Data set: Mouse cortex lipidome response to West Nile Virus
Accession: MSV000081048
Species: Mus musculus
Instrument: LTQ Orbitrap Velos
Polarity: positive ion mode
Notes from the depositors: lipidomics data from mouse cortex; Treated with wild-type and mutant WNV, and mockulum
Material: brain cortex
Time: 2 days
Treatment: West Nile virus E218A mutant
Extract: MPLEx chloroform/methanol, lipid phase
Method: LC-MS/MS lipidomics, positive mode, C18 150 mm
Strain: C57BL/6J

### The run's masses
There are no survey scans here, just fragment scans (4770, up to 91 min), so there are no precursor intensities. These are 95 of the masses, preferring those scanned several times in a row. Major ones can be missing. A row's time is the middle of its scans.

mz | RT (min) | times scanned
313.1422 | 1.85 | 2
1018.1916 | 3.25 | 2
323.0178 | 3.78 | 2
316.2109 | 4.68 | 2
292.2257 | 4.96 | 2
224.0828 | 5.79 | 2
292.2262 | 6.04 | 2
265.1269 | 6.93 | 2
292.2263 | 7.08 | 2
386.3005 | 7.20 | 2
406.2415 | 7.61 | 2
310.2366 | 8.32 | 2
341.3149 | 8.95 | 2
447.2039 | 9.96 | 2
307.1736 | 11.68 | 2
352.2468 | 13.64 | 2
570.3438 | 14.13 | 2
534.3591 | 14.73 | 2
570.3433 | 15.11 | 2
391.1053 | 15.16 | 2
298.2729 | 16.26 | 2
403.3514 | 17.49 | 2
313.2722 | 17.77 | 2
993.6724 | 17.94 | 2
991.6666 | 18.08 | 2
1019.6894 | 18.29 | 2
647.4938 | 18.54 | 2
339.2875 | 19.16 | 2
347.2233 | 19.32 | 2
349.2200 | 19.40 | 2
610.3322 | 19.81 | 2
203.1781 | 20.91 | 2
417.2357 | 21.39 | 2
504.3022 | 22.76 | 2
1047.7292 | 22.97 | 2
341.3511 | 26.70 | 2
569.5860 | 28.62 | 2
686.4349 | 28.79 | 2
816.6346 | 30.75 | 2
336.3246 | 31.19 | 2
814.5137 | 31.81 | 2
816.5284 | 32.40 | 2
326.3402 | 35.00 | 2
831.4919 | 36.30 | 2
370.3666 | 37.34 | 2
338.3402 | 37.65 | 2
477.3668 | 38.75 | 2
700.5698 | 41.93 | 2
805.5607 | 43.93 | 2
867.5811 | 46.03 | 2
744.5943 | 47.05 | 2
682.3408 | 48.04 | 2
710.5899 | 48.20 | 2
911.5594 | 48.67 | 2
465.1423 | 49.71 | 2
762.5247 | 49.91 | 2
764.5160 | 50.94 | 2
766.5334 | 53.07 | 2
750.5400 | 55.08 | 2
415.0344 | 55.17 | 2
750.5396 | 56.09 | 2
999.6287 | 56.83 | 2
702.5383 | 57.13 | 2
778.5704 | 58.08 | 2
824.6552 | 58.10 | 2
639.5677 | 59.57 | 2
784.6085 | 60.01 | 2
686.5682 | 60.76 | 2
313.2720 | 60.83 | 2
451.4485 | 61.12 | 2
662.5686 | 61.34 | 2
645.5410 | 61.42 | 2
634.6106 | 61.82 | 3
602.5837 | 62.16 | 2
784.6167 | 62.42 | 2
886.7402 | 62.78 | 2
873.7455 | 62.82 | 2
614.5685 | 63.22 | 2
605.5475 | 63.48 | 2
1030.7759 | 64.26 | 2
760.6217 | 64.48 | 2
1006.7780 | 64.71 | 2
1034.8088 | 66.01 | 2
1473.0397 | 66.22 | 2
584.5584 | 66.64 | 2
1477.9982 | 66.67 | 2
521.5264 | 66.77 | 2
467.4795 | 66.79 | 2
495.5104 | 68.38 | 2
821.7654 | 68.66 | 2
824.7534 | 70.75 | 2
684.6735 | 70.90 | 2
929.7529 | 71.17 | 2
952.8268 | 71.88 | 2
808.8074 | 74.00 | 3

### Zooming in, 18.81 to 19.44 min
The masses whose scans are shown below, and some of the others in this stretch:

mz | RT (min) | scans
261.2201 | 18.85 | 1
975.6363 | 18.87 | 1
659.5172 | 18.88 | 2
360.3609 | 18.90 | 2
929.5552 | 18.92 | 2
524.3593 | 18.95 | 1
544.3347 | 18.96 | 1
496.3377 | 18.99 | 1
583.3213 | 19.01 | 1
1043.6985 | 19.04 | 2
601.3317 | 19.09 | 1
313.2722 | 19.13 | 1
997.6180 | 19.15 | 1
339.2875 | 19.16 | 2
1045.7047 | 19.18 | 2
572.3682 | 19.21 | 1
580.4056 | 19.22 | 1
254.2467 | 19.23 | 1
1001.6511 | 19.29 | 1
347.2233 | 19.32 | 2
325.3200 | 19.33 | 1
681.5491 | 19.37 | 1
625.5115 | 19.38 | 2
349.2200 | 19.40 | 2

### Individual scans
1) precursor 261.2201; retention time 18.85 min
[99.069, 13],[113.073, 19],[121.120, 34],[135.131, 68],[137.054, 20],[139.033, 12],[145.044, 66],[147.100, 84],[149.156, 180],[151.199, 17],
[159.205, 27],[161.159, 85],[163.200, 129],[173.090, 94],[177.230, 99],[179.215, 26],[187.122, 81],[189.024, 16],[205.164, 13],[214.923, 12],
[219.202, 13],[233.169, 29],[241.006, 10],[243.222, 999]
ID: Ion formula C18H29O+; adduct and structure open. This scan alone may not settle the call. Some main peaks are unassigned, so the spectrum may be mixed.

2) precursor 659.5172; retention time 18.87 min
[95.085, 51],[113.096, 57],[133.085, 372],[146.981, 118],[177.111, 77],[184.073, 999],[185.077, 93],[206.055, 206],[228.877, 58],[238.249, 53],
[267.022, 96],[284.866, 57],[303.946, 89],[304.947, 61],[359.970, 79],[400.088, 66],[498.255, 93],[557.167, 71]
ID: Small ions: 113.096 C7H13O+, 95.085 C7H11+. Formula: undetermined. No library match.

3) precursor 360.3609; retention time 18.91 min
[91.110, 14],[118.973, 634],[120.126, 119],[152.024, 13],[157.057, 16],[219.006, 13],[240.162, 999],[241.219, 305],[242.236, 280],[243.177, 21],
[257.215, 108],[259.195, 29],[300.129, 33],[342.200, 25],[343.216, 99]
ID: Ion formula C25H46N+; adduct and structure open. This scan alone may not settle the call.

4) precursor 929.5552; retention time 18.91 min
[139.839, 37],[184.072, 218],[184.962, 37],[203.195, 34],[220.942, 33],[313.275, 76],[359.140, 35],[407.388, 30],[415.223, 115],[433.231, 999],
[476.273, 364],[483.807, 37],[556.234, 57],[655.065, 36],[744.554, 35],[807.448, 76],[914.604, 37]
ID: Ion formula C42H88N2NaO14P2+; adduct and structure open. (p = 0.96).
Peaks: 476.273 C21H44NNaO7P+

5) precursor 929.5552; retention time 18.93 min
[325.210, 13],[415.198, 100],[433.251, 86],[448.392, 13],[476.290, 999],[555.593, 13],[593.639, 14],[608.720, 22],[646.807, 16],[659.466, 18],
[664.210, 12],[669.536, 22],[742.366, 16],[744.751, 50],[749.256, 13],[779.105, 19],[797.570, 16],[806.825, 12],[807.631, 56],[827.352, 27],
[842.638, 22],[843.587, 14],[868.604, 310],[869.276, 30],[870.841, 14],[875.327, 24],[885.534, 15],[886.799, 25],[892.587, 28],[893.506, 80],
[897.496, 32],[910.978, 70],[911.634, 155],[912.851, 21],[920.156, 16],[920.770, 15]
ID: Ion formula C42H88N2NaO14P2+; adduct and structure open. This scan alone may not settle the call. (p = 0.94)

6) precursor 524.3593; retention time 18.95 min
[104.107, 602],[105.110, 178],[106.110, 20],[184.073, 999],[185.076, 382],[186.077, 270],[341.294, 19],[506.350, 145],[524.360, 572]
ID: Ion formula C26H53NO7P+; adduct and structure open. What was isolated is the M+2 isotope of that ion. (p = 0.91)

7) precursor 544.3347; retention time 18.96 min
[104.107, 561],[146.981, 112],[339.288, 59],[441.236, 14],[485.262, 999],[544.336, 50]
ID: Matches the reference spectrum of LPC 18:1: C26H52NO7P, ion [M+Na]+.
Peaks: 544.336 C26H52NNaO7P+ precursor | 485.262 C23H43NaO7P+ (C3H9N lost) | 441.236 C21H39NaO6P+ (C5H13NO lost) | 339.288 C21H39O3+ | 146.981 C2H5NaO4P+ | 104.107 C5H14NO+

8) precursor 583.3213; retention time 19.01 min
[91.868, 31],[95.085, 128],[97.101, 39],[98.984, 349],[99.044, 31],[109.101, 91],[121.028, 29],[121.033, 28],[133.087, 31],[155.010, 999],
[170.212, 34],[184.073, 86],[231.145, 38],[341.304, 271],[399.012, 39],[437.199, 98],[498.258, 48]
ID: Likely the lipid LPI 18:0 (C27H53O12P, [M+H-H2O]+). (p = 0.78).
Peaks: 341.304 C21H41O3+ | 155.010 C3H8O5P+ | 109.101 C8H13+ | 98.984 H4O4P+ | 95.085 C7H11+

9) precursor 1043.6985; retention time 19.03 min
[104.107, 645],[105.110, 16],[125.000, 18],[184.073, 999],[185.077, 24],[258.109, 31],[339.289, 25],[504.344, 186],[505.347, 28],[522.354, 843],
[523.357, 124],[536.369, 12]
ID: Appears at about the same time as scan 7, and the two masses fit one molecule, C26H52NO7P, as [M+Na]+ there and [2M+H]+ here. So this ion is probably C52H105N2O14P2+.
Peaks: 184.073 C5H15NO4P+ | 104.107 C5H14NO+

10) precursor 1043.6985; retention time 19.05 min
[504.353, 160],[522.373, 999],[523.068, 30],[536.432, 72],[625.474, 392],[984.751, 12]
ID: Elutes with scan 7, and together they fit one molecule, C26H52NO7P, as [M+Na]+ there and [2M+H]+ here. So this ion is probably C52H105N2O14P2+.

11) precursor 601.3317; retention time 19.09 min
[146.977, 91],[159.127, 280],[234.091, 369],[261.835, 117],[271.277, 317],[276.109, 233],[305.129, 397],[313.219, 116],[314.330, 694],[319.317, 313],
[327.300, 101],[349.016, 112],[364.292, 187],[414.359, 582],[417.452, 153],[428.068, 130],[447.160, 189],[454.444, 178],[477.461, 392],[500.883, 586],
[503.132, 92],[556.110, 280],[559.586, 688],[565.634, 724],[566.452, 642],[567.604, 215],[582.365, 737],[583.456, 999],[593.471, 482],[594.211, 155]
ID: Tentative composition C27H54O12P+. This ion alone may not settle the call.

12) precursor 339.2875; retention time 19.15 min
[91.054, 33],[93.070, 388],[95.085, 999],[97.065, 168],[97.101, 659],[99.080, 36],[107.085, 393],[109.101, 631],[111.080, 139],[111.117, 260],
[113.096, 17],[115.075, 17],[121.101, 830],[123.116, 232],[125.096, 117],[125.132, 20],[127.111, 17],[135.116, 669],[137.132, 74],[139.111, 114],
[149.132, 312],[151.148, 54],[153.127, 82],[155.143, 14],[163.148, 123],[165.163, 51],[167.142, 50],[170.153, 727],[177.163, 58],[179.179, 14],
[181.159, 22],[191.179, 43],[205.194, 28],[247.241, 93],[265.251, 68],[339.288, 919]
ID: Ion C21H39O3+, likely [M+H-H2O]+ of C21H40O4; structure open. (p = 0.83).
Peaks: 339.288 C21H39O3+ precursor | 265.251 C18H33O+ (C3H6O2 lost) | 247.241 C18H31+ (C3H8O3 lost) | 191.179 C14H23+ (C7H16O3 lost) | 177.163 C13H21+ (C8H18O3 lost) | 167.142 C11H19O+ (C10H20O2 lost) | 165.163 C12H21+ (C9H18O3 lost) | 163.148 C12H19+ (C9H20O3 lost) | 153.127 C10H17O+ (C11H22O2 lost) | 151.148 C11H19+ (C10H20O3 lost) | 149.132 C11H17+ (C10H22O3 lost) | 139.111 C9H15O+ | 137.132 C10H17+ | 135.116 C10H15+ | 125.096 C8H13O+ | 123.116 C9H15+ | 121.101 C9H13+ | 111.117 C8H15+ | 111.080 C7H11O+ | 109.101 C8H13+ | 107.085 C8H11+ | 97.101 C7H13+ | 97.065 C6H9O+ | 95.085 C7H11+ | 93.070 C7H9+

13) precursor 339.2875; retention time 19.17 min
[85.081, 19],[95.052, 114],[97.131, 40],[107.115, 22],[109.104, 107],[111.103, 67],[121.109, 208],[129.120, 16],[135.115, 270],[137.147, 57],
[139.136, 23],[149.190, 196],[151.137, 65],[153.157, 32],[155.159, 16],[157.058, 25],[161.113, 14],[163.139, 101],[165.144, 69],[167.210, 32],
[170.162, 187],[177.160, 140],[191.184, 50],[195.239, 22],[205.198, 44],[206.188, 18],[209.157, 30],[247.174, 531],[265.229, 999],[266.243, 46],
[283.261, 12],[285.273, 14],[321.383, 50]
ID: Ion formula C21H39O3+; adduct and structure open. This scan alone may not settle the call. Some main peaks are unassigned, so the spectrum may be mixed.

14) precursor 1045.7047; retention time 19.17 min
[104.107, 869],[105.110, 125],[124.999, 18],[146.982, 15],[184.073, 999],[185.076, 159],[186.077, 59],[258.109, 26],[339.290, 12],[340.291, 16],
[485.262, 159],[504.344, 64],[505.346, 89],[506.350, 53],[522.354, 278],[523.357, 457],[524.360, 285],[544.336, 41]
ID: Ion formula C52H105N2O14P2+; adduct and structure open. What was isolated is the M+2 isotope of that ion. (p = 0.93)

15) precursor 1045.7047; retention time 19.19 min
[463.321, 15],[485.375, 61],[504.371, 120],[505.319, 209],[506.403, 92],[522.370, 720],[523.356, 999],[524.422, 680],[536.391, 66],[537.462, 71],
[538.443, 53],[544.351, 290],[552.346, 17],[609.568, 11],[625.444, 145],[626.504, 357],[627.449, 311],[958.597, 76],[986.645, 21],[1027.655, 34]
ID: Tentative composition C52H105N2O14P2+. What was isolated is the M+2 isotope of that ion.

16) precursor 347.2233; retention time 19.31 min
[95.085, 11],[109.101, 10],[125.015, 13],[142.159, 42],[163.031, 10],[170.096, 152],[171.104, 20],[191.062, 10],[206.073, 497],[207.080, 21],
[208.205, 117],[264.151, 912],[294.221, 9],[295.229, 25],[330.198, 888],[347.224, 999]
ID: Tentative composition C21H32ClN2+. (p = 0.66).
Peaks: 347.224 C21H32ClN2+ precursor | 330.198 C21H29ClN+ (NH3 lost) | 264.151 C16H23ClN+ (C5H9N lost) | 208.205 C14H26N+ (C7H6ClN lost) | 206.073 C12H13ClN+ (C9H19N lost) | 170.096 C12H12N+ (C9H20ClN lost) | 142.159 C9H20N+

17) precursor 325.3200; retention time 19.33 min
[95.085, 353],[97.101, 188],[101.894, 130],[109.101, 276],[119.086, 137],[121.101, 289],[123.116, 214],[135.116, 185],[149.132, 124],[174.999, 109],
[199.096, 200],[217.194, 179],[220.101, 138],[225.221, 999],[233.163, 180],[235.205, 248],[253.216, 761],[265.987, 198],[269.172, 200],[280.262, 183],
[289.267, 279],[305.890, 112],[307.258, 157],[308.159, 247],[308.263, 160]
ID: Tentative composition C20H41N2O+. This scan alone may not settle the call.

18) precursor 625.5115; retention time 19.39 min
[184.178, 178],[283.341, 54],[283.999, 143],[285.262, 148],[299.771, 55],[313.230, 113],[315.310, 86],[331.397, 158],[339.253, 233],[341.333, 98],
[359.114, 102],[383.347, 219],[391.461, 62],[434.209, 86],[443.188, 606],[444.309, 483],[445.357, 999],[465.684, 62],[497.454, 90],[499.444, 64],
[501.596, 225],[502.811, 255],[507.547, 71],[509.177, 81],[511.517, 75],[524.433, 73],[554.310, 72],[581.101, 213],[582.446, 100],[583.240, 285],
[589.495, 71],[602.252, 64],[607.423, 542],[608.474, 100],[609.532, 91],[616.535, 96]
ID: Tentative composition C36H69N2O6+. This ion alone may not settle the call. Some main peaks are unassigned, so the spectrum may be mixed.

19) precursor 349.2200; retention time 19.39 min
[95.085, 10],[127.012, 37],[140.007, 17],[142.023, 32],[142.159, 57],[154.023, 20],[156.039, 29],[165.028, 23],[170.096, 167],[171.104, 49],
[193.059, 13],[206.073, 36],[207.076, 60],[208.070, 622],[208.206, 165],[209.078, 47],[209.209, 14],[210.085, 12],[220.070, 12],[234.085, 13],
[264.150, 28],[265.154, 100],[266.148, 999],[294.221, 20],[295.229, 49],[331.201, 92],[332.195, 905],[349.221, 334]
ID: Neutral losses: NH3 to 332.195. Small ions: 142.159 C9H20N+. Formula: undetermined. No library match.

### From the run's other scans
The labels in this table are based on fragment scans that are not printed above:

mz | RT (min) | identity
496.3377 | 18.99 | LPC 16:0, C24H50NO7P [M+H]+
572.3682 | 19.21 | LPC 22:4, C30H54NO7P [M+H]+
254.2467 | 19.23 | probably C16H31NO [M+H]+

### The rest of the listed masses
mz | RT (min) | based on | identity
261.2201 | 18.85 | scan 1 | probably C18H29O+ (the spectrum may be mixed)
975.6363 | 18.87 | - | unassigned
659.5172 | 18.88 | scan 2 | unassigned
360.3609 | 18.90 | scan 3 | probably C25H46N+
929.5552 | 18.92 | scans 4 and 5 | C42H88N2NaO14P2+
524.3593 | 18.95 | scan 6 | perhaps an isotope peak of C26H53NO7P+
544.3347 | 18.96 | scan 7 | putatively LPC 18:1, C26H52NO7P [M+Na]+
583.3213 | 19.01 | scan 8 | likely LPI 18:0, C27H53O12P [M+H-H2O]+
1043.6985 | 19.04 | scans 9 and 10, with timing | probably [2M+H]+ of the molecule that gives 544.3347 (putatively LPC 18:1)
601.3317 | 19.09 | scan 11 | tentatively C27H54O12P+
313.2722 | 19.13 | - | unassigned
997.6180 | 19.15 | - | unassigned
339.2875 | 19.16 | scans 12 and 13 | probably C21H40O4 [M+H-H2O]+
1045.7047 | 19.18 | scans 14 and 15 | perhaps an isotope peak of C52H105N2O14P2+
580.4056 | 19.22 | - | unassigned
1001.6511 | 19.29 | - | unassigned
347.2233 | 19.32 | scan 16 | tentatively C21H32ClN2+
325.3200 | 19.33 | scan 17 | tentatively C20H41N2O+
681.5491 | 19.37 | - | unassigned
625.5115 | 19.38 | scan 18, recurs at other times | tentatively C36H69N2O6+ (the spectrum may be mixed) (perhaps background, or a peak's tail)
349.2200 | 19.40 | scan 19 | unassigned

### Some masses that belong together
- At 18.96 min, 2 masses probably come from one molecule, putatively LPC 18:1 (C26H52NO7P): 544.3347 [M+Na]+ and 1043.6985 [2M+H]+.